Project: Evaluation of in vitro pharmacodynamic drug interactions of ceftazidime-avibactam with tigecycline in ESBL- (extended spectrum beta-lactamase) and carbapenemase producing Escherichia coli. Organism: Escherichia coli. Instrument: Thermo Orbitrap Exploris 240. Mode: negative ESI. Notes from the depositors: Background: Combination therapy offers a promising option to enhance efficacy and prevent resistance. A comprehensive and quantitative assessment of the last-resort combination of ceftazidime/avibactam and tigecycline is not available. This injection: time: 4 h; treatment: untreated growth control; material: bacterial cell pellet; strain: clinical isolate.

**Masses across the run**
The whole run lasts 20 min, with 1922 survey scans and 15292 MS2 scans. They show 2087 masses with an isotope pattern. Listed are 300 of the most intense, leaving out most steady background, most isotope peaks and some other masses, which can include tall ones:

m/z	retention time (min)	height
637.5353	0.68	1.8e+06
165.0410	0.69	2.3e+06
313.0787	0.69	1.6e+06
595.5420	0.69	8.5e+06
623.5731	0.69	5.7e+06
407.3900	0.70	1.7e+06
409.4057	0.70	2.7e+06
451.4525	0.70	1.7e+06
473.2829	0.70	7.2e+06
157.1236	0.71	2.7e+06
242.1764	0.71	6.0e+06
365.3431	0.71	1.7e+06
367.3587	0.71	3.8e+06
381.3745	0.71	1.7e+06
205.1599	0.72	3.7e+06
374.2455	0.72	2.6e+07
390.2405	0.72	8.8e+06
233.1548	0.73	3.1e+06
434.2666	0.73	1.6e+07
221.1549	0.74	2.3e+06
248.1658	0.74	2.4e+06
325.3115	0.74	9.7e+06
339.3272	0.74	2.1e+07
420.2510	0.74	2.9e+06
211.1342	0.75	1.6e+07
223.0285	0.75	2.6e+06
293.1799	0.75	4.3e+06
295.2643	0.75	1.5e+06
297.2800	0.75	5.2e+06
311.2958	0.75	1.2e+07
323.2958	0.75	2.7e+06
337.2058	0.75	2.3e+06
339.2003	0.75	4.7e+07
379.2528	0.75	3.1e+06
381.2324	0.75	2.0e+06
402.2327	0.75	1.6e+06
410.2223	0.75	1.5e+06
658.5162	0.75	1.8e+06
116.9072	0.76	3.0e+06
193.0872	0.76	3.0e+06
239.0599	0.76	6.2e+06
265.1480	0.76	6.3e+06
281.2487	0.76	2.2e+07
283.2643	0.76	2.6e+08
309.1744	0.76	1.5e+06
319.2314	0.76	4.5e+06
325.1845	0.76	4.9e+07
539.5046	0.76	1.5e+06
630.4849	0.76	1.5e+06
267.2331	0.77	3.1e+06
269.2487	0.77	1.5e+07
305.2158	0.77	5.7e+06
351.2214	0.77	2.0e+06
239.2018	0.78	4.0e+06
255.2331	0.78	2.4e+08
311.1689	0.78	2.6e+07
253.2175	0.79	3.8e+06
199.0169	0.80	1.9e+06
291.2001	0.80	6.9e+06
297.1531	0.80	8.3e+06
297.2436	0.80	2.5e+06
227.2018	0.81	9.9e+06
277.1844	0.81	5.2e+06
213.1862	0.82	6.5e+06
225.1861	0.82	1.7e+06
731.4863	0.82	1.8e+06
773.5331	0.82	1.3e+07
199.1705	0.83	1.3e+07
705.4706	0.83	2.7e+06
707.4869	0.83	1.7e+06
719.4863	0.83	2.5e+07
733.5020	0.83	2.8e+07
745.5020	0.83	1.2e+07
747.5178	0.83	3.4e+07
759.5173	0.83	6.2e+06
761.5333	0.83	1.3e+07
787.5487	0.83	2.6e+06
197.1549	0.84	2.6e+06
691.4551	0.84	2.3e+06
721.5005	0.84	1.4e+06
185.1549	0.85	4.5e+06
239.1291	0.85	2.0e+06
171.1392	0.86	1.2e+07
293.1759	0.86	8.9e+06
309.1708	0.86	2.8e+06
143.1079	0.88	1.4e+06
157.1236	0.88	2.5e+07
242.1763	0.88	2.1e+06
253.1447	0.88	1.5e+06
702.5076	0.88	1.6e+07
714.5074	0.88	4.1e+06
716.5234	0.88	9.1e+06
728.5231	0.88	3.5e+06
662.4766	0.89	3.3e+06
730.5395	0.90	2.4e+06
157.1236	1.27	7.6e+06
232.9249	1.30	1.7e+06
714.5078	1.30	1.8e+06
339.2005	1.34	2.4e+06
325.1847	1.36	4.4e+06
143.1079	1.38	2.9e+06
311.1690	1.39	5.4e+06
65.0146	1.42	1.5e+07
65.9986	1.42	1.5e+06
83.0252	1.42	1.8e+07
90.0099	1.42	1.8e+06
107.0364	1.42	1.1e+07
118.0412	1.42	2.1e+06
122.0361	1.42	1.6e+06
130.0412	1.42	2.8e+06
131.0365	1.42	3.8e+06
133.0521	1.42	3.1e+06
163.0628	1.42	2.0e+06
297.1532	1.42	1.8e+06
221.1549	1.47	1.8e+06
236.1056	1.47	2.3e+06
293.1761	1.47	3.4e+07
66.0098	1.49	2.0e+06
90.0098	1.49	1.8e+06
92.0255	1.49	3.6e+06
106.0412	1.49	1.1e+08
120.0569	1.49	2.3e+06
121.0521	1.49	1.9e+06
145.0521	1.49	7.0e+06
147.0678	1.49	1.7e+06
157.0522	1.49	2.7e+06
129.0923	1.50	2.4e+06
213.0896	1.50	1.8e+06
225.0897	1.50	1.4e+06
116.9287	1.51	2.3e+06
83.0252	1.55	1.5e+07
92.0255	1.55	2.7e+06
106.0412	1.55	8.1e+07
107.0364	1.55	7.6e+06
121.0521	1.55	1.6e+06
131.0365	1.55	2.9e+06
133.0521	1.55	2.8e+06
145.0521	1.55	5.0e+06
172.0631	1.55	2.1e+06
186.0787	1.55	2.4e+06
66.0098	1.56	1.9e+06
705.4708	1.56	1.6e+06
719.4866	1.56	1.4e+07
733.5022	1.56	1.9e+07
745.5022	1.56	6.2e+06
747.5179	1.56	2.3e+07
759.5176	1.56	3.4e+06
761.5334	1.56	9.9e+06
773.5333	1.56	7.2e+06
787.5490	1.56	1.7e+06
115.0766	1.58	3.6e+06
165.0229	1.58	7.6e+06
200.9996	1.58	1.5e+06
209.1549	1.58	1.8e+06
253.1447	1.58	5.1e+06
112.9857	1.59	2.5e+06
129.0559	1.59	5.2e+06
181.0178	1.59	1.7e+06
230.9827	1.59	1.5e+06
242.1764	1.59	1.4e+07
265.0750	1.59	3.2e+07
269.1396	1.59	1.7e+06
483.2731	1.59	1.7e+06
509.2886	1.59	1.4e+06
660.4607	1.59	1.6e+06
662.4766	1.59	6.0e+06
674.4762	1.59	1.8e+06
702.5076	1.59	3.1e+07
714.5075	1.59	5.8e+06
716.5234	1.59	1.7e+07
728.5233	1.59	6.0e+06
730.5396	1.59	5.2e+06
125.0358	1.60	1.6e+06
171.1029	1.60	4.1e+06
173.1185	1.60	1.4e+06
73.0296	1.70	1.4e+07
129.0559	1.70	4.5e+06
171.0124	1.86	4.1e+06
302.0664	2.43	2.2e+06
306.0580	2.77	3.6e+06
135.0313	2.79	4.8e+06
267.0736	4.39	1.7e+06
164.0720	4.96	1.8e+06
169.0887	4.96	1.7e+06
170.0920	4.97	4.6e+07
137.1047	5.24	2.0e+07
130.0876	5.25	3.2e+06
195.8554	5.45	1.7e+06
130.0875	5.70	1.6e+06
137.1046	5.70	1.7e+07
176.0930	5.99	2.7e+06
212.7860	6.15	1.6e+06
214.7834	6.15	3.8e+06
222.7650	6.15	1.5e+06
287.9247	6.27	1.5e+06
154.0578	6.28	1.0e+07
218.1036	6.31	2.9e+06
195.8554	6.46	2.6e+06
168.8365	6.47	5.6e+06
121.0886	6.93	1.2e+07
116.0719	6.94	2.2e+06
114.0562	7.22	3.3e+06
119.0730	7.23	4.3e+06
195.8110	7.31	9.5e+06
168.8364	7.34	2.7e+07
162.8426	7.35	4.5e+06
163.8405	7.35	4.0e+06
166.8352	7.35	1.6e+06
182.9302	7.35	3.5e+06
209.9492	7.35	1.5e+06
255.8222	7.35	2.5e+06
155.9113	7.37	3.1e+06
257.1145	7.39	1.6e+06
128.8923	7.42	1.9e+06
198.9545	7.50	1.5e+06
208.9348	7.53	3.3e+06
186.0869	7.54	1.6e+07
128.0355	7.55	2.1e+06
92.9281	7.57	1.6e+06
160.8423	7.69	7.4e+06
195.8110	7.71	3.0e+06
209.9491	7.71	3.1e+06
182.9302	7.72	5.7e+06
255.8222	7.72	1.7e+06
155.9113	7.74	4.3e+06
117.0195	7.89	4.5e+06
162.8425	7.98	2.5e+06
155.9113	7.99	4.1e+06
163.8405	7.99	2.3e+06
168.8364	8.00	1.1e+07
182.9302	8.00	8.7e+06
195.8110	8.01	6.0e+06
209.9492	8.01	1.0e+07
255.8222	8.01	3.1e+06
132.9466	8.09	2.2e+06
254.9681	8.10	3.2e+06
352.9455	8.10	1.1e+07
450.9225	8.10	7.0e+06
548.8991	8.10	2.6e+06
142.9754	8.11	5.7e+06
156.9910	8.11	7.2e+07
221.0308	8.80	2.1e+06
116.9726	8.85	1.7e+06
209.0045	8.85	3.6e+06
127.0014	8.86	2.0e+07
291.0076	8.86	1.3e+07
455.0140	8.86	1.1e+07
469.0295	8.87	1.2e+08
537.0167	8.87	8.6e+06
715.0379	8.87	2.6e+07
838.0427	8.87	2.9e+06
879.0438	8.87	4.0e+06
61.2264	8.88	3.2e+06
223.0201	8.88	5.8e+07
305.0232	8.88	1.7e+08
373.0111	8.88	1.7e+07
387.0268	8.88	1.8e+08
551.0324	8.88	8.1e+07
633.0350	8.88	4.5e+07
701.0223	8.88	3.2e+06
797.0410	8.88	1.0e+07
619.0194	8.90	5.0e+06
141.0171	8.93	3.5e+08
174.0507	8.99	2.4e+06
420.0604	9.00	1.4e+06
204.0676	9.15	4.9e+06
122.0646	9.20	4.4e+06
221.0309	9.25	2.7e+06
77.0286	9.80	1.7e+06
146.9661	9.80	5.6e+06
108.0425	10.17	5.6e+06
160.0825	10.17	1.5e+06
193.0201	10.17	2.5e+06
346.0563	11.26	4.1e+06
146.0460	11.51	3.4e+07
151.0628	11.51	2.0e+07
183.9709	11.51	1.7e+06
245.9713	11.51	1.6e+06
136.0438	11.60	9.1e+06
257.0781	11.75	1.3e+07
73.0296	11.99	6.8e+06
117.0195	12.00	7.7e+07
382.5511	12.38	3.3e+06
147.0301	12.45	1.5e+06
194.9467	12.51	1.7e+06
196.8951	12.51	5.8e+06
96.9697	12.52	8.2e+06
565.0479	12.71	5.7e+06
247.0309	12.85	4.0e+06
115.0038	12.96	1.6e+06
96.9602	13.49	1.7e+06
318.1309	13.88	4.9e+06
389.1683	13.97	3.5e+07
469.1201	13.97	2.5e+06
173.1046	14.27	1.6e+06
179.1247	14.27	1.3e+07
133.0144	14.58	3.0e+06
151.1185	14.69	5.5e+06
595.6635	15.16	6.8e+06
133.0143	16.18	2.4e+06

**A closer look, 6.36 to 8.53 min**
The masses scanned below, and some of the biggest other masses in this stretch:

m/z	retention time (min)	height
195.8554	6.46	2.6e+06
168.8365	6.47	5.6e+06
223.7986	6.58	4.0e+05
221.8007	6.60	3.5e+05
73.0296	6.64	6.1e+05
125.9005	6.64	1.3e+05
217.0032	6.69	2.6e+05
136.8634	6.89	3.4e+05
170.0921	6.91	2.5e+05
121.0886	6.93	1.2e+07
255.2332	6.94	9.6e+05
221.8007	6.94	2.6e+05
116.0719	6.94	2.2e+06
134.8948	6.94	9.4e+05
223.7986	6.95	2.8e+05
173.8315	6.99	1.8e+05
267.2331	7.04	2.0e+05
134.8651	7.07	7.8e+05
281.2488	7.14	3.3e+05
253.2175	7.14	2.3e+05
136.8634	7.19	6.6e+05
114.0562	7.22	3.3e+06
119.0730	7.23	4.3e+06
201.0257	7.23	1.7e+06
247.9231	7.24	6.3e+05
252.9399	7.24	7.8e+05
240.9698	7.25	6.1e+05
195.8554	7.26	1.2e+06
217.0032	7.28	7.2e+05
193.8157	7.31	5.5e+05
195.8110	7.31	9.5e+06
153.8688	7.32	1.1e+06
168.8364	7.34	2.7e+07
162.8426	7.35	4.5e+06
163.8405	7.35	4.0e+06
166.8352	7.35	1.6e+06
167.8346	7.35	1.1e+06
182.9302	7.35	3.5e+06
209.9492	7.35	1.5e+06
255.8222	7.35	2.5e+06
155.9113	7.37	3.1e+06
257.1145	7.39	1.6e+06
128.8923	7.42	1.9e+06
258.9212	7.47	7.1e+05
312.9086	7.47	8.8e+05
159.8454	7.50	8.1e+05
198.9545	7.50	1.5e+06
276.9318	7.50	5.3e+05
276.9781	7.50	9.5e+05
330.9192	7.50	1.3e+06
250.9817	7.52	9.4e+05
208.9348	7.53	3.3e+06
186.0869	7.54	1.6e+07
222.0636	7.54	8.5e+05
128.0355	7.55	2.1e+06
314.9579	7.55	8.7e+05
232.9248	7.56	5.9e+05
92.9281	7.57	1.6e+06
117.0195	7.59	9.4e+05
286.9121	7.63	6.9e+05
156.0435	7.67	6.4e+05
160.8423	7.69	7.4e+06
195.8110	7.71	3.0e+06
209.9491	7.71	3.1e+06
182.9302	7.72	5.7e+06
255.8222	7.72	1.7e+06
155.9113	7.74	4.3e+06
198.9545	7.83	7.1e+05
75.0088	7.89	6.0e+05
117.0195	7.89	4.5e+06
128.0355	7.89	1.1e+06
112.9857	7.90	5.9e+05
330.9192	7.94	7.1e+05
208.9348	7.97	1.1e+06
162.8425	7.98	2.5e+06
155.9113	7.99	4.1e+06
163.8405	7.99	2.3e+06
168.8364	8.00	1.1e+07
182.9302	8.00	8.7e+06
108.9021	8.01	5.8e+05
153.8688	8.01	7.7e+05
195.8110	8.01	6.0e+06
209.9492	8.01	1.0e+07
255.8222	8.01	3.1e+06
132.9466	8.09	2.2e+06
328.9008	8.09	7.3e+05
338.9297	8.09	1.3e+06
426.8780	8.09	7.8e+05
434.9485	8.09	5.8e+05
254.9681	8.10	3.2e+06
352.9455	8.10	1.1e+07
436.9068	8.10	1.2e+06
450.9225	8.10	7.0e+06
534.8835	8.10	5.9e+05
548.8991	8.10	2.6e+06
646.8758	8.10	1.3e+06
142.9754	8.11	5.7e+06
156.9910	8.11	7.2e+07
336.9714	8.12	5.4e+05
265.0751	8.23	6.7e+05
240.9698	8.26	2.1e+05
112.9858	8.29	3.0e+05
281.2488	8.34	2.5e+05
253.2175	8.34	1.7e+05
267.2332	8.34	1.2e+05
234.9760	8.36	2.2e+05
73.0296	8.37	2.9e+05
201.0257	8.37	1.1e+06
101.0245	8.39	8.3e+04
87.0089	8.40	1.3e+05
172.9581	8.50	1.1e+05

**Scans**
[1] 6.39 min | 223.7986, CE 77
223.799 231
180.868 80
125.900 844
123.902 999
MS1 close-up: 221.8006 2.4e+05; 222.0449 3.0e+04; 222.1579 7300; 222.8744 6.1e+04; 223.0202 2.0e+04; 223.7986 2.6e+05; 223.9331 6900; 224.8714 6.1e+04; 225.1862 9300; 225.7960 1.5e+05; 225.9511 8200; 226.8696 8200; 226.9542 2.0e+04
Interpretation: Likely inorganic or metal-containing ion. A better scan would help confirm this.

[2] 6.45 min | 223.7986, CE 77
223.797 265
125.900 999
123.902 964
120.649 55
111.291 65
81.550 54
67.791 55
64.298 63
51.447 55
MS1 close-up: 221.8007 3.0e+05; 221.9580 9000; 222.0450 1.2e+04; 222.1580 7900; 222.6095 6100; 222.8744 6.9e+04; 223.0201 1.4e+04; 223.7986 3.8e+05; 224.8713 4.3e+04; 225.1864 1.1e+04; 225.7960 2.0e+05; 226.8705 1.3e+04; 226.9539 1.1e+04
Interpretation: Likely inorganic or metal-containing ion. A better scan would help confirm this.

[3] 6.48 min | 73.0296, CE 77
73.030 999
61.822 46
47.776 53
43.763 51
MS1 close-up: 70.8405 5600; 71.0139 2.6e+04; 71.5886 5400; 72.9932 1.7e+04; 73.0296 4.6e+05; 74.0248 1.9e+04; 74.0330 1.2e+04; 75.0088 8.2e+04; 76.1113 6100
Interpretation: Ion formula C3H5O2-; adduct and structure open. A better scan would help confirm this.

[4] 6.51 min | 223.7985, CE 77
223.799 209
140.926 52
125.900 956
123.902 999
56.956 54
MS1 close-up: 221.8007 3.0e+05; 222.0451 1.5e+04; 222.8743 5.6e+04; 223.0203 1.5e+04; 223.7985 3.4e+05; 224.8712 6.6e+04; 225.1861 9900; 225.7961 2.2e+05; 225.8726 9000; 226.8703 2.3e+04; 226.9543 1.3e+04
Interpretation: Likely inorganic or metal-containing ion.

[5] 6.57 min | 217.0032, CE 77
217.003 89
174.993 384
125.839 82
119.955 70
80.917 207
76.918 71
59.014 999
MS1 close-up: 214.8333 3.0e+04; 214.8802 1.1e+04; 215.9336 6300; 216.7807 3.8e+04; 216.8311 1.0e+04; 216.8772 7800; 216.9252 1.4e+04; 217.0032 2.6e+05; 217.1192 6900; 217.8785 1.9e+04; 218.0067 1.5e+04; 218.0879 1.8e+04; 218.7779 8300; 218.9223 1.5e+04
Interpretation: Losses from the precursor: C2H2O to 174.993. Candidate ion formulas, none certain: C4H11O6P2-, score 0.21; C5H5N4O4S-, score 0.08. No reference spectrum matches.

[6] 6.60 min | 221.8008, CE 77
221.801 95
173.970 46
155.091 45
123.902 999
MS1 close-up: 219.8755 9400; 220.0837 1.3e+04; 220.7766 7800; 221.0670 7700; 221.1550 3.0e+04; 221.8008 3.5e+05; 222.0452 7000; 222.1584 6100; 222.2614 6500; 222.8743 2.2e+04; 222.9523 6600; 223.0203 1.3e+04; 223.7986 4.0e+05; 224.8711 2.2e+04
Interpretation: Likely inorganic or metal-containing ion.

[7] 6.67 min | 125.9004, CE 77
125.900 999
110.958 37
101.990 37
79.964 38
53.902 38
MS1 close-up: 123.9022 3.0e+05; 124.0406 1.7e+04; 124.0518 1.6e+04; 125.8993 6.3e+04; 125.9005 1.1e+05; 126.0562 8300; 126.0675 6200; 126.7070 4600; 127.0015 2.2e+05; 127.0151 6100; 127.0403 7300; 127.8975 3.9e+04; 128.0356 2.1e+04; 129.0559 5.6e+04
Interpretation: Likely inorganic or metal-containing ion.

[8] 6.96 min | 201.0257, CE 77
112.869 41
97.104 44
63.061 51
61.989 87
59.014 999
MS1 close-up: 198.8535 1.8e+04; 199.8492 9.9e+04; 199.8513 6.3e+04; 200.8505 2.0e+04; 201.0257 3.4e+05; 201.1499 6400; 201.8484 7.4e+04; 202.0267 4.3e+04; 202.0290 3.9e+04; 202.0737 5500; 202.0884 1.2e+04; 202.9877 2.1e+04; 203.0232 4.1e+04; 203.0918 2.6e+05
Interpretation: Candidate ion formulas, none certain: C5H13O4S2-, score 0.11. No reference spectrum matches.

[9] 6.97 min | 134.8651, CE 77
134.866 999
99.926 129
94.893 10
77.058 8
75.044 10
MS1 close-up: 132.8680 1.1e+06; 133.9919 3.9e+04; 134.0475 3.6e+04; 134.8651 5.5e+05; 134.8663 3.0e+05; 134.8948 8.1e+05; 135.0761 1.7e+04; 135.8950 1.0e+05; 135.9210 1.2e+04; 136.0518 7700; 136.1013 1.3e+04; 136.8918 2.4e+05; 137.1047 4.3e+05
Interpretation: Likely inorganic or metal-containing ion. The spectrum may be mixed.

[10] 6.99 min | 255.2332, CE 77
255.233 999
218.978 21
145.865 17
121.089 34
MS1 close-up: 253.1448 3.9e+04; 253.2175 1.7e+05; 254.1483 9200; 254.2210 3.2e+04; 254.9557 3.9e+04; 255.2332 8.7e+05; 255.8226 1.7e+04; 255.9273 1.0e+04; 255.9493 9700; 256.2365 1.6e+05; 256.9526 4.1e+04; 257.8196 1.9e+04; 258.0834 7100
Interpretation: Ion formula probably C16H31O2-.

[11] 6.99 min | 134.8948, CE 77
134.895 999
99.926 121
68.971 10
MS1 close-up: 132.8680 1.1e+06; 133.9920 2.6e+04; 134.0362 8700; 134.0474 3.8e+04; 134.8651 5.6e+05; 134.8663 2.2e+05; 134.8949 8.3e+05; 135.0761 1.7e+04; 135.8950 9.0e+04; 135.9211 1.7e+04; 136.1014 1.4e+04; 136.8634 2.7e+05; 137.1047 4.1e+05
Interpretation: Likely inorganic or metal-containing ion. A better scan would help confirm this.

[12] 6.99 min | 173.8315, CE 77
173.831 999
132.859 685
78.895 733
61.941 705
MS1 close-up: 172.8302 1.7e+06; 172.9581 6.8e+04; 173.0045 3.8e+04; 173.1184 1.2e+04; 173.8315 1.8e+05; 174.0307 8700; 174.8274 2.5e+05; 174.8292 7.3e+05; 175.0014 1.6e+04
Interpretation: Likely inorganic or metal-containing ion. A better scan would help confirm this.

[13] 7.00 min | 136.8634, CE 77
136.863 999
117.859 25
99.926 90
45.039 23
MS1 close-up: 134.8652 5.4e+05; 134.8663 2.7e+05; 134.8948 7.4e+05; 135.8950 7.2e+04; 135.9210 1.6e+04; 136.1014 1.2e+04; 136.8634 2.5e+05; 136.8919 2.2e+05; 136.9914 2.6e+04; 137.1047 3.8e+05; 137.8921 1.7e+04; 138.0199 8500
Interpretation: Likely inorganic or metal-containing ion. A better scan would help confirm this. The spectrum may be mixed.

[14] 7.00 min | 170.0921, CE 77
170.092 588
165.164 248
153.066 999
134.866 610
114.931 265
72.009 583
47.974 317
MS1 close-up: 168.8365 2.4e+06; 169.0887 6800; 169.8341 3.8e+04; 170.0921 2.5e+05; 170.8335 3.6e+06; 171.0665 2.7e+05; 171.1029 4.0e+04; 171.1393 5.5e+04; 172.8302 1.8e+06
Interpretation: Losses from the precursor: NH3 to 153.066. Formula: undetermined. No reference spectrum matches.

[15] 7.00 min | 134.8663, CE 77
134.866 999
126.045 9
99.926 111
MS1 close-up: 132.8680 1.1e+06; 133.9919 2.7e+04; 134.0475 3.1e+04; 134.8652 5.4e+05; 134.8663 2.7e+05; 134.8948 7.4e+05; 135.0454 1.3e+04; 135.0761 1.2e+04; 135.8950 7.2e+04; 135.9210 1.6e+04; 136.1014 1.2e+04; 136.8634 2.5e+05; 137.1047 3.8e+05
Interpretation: Likely inorganic or metal-containing ion. A better scan would help confirm this. The spectrum may be mixed.

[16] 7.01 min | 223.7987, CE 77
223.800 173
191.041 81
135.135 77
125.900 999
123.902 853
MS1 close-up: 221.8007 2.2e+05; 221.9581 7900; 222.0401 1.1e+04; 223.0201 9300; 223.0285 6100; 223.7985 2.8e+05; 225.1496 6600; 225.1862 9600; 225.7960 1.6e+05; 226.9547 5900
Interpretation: Likely inorganic or metal-containing ion.

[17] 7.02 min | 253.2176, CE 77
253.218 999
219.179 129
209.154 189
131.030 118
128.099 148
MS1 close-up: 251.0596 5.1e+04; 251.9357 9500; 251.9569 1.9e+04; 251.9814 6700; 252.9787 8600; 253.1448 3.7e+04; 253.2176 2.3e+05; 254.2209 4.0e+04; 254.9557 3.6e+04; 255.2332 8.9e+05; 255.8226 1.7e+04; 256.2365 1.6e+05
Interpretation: C16H29O2-; most likely C16H30O2 as [M-H]-. No structure assigned.

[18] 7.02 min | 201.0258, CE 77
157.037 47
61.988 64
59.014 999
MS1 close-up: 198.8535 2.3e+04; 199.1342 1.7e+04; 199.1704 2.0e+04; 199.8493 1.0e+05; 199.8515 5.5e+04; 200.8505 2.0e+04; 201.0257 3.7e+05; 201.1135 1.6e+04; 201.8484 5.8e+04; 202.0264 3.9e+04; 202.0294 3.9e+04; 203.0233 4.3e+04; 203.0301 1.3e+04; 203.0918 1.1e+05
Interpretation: Candidate ion formulas, none certain: C5H13O4S2-, score 0.20. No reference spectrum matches.

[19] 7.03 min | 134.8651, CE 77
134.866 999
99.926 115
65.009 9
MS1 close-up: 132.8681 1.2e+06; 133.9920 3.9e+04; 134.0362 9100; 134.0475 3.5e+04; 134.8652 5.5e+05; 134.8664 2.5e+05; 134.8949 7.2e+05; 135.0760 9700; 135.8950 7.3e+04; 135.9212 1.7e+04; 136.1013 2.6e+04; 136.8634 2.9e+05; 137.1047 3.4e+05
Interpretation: Likely inorganic or metal-containing ion. A better scan would help confirm this. The spectrum may be mixed.

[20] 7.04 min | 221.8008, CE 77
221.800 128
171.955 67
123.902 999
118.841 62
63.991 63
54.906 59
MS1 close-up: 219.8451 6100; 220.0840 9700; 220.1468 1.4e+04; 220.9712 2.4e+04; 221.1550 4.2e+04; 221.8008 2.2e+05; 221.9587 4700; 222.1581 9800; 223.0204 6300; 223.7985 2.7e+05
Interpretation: Likely inorganic or metal-containing ion.

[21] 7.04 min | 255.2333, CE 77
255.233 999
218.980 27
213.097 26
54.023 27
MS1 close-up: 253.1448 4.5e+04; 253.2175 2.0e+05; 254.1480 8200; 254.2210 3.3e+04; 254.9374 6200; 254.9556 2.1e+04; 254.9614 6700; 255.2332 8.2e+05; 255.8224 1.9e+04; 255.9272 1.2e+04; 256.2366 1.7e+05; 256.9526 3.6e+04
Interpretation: Ion formula probably C16H31O2-.

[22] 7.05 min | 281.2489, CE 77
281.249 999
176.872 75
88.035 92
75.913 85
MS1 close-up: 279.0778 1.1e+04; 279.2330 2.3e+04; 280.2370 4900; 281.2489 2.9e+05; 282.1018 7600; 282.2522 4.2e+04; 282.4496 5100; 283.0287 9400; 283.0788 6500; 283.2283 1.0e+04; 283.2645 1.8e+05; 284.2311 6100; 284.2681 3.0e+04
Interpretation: Ion formula C18H33O2-; adduct and structure open.

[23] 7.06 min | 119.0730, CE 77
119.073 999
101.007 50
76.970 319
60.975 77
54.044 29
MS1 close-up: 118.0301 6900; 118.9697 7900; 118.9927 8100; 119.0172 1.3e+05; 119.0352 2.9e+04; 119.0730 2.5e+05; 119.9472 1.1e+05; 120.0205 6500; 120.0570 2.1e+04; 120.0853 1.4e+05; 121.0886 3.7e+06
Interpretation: Likely inorganic or metal-containing ion.

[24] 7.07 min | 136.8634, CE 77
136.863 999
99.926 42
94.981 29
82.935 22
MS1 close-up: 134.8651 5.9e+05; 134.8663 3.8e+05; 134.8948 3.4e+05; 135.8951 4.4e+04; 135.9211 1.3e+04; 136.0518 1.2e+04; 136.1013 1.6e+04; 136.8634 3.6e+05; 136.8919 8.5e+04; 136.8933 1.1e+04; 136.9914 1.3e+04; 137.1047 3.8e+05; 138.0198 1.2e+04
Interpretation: Likely inorganic or metal-containing ion. A better scan would help confirm this. The spectrum may be mixed.

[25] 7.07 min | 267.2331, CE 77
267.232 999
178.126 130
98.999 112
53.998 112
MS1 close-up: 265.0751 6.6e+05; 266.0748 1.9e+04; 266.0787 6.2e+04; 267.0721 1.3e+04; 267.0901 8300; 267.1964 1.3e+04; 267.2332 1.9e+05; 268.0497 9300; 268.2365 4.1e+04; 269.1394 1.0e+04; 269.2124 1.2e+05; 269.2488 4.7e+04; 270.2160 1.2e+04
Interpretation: Ion formula probably C17H31O2-.

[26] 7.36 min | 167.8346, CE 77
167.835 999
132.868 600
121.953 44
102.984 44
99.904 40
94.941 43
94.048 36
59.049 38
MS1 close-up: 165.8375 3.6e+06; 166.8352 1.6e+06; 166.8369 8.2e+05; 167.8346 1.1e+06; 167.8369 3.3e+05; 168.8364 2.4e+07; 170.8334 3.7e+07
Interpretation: Likely inorganic or metal-containing ion.

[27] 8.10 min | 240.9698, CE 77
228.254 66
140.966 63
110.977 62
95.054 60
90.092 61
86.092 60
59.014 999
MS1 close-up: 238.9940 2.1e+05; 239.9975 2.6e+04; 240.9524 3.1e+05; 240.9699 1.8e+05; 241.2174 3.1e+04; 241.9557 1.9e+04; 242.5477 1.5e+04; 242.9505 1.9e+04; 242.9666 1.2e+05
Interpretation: Formula: undetermined. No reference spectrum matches. The spectrum may be mixed.

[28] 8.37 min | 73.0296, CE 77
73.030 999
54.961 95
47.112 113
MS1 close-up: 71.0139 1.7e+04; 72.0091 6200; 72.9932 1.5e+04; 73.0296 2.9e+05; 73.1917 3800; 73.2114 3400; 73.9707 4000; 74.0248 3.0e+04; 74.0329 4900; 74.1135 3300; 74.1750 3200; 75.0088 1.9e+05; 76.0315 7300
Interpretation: Ion formula probably C3H5O2-. A better scan would help confirm this.

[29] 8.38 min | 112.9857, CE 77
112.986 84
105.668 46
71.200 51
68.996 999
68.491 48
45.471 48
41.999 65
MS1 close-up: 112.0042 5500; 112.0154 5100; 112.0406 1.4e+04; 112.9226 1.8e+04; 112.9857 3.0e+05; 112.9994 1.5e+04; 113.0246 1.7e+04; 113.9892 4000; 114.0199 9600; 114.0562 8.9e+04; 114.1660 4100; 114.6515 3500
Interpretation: [M-H]- of C2HF3O2; best candidate, uncertain: Trifluoroacetic acid, O=C(O)C(F)(F)F. Likely class: Carboxylic acids and derivatives.
Chance of each structure for C2HF3O2 [M-H]-: Trifluoroacetic acid, O=C(O)C(F)(F)F (0.52); none of these (0.48)
Peaks: m/z 68.996 CF3-; m/z 112.986 precursor

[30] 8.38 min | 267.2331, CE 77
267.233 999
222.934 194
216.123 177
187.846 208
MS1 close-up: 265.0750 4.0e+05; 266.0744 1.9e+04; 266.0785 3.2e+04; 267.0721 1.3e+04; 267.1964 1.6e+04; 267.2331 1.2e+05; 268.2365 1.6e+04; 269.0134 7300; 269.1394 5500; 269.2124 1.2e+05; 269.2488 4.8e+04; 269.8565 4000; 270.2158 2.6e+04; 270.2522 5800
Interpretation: Ion formula probably C17H31O2-.

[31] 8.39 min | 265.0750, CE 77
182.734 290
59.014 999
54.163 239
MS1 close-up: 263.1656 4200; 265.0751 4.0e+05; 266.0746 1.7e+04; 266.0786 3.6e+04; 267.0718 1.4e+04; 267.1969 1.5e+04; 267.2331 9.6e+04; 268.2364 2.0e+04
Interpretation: Ion formula probably C10H17O6S-. A better scan would help confirm this.
Peaks: m/z 59.014 C2H3O2-

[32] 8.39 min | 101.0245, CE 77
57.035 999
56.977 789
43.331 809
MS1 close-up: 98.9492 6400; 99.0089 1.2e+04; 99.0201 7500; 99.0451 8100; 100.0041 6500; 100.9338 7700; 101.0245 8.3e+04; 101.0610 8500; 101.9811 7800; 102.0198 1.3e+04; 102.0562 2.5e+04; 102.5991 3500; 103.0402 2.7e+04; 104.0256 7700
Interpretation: C4H5O3-; most likely C4H6O3 as [M-H]-. No structure assigned.

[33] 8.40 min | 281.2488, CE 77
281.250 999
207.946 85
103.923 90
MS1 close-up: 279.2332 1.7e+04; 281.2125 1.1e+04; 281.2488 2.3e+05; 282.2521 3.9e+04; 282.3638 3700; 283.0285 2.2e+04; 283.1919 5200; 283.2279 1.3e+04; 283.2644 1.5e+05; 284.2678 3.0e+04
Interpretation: Ion formula C18H33O2-; adduct and structure open. A better scan would help confirm this.

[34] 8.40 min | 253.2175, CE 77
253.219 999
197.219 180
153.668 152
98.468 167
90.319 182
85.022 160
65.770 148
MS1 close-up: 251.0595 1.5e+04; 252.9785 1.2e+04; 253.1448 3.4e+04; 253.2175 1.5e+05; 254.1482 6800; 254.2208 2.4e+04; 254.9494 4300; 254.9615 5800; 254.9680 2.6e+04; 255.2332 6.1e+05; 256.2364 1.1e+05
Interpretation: Ion formula C16H29O2-; adduct and structure open. A better scan would help confirm this.

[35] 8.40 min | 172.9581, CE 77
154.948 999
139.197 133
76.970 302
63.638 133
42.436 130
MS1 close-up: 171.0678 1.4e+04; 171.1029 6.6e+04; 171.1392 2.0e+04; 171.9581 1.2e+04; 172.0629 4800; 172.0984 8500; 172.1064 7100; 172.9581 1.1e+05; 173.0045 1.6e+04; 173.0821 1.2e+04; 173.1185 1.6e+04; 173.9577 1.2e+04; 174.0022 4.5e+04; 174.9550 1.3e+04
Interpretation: Likely inorganic or metal-containing ion. A better scan would help confirm this.

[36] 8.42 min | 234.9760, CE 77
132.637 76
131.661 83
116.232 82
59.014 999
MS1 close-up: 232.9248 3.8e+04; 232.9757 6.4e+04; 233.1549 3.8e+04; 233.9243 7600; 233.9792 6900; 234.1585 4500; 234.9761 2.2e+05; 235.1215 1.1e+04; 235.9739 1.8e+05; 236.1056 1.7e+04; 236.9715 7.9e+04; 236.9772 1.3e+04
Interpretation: Likely inorganic or metal-containing ion. A better scan would help confirm this.

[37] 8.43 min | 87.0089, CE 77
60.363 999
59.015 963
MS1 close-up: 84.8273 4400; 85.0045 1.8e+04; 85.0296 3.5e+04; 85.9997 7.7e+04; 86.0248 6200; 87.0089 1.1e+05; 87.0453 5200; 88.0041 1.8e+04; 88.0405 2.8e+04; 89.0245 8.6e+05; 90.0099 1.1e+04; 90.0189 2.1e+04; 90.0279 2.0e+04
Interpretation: Ion formula probably C3H3O3-. A better scan would help confirm this. Much of the strong signal is not assigned to this ion.

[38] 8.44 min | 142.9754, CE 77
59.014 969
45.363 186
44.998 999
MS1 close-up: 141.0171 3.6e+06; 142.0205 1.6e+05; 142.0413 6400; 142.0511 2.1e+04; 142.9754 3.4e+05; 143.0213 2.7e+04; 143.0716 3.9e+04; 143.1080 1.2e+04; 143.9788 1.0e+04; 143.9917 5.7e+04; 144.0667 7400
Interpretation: Reads as salt cluster ion (C3H4O4K-).

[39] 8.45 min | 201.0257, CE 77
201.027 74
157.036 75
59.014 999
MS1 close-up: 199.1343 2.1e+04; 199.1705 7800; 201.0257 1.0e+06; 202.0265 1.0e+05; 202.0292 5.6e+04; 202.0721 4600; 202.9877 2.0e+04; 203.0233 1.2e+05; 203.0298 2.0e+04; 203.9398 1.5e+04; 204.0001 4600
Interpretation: Candidate ion formulas, none certain: C5H13O4S2-, score 0.23. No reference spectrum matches.

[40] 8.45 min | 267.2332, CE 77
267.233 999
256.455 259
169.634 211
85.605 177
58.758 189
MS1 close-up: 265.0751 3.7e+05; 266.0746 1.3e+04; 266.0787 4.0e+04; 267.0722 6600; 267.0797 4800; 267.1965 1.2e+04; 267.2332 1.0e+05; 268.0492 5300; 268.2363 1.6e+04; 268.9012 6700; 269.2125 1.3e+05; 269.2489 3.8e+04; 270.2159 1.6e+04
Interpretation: Ion formula probably C17H31O2-. A better scan would help confirm this.

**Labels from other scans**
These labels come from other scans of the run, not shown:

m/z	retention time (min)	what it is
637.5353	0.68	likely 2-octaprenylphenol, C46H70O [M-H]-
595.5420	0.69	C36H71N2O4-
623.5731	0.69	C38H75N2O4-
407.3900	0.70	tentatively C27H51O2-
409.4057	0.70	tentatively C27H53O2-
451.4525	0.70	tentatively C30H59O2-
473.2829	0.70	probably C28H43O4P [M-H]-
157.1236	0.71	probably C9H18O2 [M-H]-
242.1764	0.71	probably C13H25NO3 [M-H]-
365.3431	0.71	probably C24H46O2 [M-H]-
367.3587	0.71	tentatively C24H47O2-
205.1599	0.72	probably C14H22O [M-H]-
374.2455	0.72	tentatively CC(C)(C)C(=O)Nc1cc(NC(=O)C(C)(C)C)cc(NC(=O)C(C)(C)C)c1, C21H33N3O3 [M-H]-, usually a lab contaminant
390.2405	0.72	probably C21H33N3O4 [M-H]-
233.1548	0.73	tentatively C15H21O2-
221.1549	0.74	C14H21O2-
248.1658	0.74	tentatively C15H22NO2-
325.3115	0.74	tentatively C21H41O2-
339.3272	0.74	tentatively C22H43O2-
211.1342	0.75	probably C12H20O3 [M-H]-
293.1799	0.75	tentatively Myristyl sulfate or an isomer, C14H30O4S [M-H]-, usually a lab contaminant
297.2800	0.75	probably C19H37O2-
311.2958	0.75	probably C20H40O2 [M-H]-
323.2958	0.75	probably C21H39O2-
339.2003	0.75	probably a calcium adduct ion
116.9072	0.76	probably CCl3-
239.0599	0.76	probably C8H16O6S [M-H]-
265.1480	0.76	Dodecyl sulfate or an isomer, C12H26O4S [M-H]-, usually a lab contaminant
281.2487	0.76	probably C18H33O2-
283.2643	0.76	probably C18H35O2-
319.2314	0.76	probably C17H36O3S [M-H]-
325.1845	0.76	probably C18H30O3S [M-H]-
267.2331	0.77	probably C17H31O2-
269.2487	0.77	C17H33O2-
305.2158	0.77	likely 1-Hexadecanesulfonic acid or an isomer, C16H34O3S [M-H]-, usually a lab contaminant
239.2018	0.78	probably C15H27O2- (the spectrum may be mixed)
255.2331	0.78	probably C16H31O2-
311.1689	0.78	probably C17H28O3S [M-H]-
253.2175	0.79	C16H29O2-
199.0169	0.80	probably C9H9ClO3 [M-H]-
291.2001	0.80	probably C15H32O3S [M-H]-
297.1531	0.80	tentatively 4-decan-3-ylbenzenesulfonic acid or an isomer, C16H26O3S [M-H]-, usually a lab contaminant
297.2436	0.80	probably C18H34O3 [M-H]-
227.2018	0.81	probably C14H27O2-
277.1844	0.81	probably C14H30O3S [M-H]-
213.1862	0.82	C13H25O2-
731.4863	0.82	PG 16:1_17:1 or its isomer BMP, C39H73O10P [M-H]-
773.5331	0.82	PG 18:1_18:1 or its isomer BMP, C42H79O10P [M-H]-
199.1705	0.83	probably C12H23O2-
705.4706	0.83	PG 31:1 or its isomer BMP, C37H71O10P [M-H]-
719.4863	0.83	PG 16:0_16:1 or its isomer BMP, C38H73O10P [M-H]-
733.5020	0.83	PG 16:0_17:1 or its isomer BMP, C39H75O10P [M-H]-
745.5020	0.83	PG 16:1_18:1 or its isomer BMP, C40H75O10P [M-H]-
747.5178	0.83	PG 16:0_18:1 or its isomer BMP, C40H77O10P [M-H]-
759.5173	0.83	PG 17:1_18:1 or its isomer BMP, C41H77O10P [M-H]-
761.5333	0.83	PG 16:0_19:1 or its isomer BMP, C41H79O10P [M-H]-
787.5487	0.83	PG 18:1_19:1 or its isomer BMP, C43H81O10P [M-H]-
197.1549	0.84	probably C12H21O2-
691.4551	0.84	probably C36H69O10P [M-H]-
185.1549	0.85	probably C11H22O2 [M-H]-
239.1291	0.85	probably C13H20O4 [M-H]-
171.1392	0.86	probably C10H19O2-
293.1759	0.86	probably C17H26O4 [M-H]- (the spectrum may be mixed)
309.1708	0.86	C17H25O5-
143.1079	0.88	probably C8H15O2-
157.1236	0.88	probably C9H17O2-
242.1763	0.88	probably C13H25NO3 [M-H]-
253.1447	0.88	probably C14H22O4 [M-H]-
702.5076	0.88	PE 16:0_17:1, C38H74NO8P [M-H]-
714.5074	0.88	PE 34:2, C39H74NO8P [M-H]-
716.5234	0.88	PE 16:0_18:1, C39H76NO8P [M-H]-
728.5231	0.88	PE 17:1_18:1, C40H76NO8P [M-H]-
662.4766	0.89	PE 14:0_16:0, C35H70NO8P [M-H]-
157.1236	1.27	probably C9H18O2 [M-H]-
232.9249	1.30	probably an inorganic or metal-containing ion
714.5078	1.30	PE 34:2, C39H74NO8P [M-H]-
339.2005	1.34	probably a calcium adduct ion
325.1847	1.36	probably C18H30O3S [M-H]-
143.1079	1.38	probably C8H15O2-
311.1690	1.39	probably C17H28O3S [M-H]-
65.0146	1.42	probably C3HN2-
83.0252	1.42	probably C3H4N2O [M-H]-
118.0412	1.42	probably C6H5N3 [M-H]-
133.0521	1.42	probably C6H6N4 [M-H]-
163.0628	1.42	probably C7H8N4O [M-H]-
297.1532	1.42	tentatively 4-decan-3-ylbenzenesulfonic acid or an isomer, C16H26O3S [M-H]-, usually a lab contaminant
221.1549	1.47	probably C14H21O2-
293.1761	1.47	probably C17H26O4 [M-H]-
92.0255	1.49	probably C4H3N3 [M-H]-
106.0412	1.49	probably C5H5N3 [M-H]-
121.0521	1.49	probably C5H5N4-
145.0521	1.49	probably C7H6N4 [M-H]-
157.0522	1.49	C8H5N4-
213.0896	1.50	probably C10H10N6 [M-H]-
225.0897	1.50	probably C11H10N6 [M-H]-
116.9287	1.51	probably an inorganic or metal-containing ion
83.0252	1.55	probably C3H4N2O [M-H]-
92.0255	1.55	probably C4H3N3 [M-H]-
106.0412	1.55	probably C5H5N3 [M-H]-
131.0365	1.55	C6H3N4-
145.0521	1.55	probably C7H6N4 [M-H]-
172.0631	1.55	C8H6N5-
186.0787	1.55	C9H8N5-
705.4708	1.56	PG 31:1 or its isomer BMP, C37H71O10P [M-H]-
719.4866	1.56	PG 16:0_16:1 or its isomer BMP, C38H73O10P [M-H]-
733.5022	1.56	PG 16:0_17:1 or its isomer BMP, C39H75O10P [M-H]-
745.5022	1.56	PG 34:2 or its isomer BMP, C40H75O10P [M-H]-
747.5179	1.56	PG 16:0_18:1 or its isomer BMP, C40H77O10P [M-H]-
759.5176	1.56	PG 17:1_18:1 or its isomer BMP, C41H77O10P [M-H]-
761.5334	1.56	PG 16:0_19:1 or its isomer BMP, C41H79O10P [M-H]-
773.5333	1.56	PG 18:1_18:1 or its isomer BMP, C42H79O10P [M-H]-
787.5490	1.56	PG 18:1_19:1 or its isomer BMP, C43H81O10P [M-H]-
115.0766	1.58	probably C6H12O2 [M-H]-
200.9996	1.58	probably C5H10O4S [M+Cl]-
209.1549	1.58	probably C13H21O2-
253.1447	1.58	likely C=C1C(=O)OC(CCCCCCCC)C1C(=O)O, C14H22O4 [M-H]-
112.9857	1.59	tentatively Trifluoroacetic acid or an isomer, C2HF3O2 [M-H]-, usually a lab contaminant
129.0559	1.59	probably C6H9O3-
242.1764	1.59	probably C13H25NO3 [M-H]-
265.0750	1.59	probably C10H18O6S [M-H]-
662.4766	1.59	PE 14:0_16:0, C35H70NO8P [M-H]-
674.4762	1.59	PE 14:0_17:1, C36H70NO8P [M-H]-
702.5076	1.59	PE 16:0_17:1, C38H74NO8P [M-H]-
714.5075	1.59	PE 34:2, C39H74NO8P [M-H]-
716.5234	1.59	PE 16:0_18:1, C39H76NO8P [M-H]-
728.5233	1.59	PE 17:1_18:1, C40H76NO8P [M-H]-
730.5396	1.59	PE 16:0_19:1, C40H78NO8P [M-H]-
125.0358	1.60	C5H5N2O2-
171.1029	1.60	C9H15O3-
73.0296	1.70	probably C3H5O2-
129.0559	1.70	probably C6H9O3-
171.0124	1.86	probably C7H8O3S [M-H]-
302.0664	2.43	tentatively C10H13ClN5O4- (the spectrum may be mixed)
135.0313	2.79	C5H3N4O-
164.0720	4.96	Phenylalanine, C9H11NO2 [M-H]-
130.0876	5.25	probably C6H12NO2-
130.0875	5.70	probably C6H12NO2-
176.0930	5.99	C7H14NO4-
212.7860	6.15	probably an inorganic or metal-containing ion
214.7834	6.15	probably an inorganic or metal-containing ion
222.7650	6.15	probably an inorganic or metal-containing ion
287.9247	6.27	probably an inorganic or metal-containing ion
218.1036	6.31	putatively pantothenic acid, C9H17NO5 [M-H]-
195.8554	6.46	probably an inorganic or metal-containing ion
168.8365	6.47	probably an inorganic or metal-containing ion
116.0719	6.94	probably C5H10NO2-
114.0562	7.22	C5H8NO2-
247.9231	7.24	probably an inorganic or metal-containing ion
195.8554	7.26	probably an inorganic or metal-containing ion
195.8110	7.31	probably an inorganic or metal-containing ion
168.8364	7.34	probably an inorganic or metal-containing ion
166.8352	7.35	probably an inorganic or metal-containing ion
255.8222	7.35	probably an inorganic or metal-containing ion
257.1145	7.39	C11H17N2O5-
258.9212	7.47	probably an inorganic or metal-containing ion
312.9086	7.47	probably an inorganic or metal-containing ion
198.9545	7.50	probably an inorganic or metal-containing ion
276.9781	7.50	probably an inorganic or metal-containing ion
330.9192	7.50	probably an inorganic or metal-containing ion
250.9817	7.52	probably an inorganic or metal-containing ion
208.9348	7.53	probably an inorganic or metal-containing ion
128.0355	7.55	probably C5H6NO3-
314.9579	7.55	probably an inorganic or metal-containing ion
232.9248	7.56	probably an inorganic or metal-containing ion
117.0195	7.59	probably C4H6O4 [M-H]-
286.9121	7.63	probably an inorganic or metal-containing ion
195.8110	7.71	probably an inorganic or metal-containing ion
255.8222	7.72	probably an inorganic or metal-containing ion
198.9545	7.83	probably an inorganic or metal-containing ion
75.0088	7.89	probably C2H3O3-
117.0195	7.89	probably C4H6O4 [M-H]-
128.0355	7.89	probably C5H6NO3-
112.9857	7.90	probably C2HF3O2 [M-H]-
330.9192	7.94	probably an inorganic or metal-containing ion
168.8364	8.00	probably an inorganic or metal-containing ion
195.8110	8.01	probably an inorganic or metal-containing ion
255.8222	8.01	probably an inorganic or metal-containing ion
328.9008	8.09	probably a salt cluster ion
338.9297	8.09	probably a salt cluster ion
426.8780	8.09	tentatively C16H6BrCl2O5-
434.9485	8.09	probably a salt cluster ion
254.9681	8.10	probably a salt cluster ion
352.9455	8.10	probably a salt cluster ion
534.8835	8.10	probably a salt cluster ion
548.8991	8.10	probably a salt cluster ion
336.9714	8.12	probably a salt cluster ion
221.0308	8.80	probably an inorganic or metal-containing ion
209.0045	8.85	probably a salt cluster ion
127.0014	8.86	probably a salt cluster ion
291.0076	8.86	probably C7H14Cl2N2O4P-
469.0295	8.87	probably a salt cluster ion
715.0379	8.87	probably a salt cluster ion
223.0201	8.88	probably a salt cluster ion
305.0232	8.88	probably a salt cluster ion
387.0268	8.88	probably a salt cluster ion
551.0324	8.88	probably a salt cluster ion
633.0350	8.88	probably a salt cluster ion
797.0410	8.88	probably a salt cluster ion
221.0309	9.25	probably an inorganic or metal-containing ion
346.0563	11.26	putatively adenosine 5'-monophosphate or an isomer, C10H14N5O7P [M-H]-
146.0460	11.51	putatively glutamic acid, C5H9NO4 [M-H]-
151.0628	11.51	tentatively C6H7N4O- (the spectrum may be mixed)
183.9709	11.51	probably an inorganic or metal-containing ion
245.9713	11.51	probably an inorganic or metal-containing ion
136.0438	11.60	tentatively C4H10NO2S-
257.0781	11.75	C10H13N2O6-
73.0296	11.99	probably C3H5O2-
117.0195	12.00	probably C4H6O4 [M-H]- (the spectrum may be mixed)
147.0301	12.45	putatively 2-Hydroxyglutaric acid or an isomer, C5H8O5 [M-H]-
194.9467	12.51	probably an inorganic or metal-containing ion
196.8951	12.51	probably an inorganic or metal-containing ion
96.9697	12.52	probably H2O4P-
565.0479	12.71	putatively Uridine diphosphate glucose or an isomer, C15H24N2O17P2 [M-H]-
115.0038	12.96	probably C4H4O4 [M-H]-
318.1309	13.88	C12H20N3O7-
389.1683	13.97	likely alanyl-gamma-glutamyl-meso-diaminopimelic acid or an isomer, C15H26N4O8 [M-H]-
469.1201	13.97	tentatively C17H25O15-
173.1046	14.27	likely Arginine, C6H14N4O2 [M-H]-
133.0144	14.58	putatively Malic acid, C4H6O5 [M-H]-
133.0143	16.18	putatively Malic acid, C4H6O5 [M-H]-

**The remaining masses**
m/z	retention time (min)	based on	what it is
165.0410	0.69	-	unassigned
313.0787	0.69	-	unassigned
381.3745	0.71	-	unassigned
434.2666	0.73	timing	probably [M+CH3COO]- of the molecule that gives 374.2455 (C21H33N3O3), usually a lab contaminant
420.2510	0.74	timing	probably [M+HCOO]- of the molecule that gives 374.2455 (C21H33N3O3), usually a lab contaminant
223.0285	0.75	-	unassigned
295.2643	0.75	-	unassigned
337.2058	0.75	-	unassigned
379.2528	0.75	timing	probably [M+CH3COO]- of the molecule that gives 319.2314 (C17H36O3S)
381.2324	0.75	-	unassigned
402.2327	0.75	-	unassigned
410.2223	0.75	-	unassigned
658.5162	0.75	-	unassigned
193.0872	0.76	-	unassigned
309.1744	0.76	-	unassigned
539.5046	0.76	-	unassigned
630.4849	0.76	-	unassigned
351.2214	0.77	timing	probably [M+HCOO]- of the molecule that gives 305.2158 (likely 1-Hexadecanesulfonic acid or an isomer), usually a lab contaminant
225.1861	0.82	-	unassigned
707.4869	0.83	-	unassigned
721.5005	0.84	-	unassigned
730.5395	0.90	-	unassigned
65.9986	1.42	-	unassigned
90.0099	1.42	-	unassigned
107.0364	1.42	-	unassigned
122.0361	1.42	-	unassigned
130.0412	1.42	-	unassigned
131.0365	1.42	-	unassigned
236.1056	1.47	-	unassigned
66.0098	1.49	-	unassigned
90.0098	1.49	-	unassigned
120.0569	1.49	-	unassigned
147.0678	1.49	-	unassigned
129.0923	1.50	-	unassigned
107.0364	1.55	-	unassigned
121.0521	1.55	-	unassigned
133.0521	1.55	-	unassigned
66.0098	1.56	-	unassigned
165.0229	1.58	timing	probably [M-H]- of the molecule that gives 200.9996 (C5H10O4S)
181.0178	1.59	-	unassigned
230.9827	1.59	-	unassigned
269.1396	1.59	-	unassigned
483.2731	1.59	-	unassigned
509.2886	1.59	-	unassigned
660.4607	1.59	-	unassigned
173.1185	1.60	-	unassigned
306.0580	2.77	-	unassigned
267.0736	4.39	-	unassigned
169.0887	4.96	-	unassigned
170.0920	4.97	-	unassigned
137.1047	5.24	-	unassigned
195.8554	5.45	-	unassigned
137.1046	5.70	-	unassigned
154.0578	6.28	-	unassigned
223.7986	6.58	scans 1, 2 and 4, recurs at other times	probably an inorganic or metal-containing ion (perhaps background, or a peak's tail)
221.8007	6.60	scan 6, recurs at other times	probably an inorganic or metal-containing ion (perhaps background, or a peak's tail)
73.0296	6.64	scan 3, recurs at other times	probably C3H5O2- (perhaps background, or a peak's tail)
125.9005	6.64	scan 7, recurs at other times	probably an inorganic or metal-containing ion (perhaps background, or a peak's tail)
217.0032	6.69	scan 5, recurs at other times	unassigned (perhaps background, or a peak's tail)
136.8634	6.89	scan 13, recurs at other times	probably an inorganic or metal-containing ion (perhaps background, or a peak's tail)
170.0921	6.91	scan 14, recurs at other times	unassigned (perhaps background, or a peak's tail)
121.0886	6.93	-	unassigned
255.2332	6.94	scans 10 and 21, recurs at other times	tentatively C16H31O2- (perhaps background, or a peak's tail)
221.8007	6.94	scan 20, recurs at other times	probably an inorganic or metal-containing ion (perhaps background, or a peak's tail)
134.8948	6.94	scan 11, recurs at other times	probably an inorganic or metal-containing ion (perhaps background, or a peak's tail)
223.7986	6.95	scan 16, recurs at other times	probably an inorganic or metal-containing ion (perhaps background, or a peak's tail)
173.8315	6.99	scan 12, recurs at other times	probably an inorganic or metal-containing ion (perhaps background, or a peak's tail)
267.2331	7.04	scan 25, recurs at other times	tentatively C17H31O2- (perhaps background, or a peak's tail)
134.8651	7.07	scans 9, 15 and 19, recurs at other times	probably an inorganic or metal-containing ion (perhaps background, or a peak's tail)
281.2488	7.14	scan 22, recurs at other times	probably C18H33O2- (perhaps background, or a peak's tail)
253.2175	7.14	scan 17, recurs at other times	probably C16H30O2 [M-H]- (perhaps background, or a peak's tail)
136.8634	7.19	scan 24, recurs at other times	probably an inorganic or metal-containing ion (perhaps background, or a peak's tail)
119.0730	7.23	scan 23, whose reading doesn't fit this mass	unassigned
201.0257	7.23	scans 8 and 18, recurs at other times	unassigned (perhaps background, or a peak's tail)
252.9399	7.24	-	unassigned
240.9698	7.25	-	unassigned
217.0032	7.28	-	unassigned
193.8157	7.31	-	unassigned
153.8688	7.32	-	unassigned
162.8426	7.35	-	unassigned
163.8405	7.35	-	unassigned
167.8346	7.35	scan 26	probably an inorganic or metal-containing ion
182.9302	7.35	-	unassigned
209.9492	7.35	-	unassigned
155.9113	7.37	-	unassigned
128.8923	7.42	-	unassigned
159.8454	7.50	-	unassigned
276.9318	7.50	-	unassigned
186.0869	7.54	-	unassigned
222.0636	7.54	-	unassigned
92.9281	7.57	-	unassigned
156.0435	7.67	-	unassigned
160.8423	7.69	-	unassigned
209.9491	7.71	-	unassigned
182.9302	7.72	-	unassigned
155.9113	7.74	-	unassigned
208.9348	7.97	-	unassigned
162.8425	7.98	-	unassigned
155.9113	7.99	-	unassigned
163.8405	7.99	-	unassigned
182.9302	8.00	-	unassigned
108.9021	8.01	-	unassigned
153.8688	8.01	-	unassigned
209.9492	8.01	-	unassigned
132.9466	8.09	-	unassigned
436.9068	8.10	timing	probably [M+HCOO]- of the molecule that gives 426.8780 (tentatively C16H6BrClO5)
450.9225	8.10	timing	probably [M+CH3COO]- of the molecule that gives 426.8780 (tentatively C16H6BrClO5)
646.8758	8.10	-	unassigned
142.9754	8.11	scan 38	probably a salt cluster ion
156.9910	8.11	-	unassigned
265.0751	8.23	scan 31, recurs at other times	tentatively C10H17O6S- (perhaps background, or a peak's tail)
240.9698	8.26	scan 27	unassigned
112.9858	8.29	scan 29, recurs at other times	tentatively Trifluoroacetic acid, C2HF3O2 [M-H]-, usually a lab contaminant (perhaps background, or a peak's tail)
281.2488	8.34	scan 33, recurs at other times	probably C18H33O2- (perhaps background, or a peak's tail)
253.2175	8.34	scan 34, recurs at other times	probably C16H29O2- (perhaps background, or a peak's tail)
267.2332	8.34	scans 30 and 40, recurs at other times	tentatively C17H31O2- (perhaps background, or a peak's tail)
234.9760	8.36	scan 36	probably an inorganic or metal-containing ion
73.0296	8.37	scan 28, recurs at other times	tentatively C3H5O2- (perhaps background, or a peak's tail)
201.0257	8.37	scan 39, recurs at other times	unassigned (perhaps background, or a peak's tail)
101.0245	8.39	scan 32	probably C4H6O3 [M-H]-
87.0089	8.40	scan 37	tentatively C3H3O3- (the spectrum may be mixed)
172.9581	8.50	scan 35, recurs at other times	probably an inorganic or metal-containing ion (perhaps background, or a peak's tail)
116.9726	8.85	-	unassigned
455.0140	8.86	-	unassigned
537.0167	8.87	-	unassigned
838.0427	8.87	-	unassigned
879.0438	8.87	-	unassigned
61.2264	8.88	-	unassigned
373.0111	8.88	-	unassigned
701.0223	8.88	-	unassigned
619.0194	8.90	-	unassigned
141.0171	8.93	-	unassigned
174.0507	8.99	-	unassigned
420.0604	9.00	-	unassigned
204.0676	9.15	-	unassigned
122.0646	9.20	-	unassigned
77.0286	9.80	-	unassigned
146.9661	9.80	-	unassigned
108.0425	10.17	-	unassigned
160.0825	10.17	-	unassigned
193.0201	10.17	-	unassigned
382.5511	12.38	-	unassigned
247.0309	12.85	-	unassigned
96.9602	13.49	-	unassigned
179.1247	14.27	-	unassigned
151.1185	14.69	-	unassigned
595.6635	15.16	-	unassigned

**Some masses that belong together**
- At 0.72 min, 3 masses probably come from one molecule, tentatively CC(C)(C)C(=O)Nc1cc(NC(=O)C(C)(C)C)cc(NC(=O)C(C)(C)C)c1 (C21H33N3O3), usually a lab contaminant: 374.2455 [M-H]-, 420.2510 [M+HCOO]- and 434.2666 [M+CH3COO]-.
- At 0.76 min, 2 masses probably come from one molecule, C17H36O3S: 319.2314 [M-H]- and 379.2528 [M+CH3COO]-.
- At 0.77 min, 2 masses probably come from one molecule, likely 1-Hexadecanesulfonic acid or an isomer (C16H34O3S), usually a lab contaminant: 305.2158 [M-H]- and 351.2214 [M+HCOO]-.
- At 1.58 min, 2 masses probably come from one molecule, C5H10O4S: 200.9996 [M+Cl]- and 165.0229 [M-H]-.
- At 8.09 min, 3 masses probably come from one molecule, C16H6BrClO5: 426.8780 [M+Cl]-, 436.9068 [M+HCOO]- and 450.9225 [M+CH3COO]-.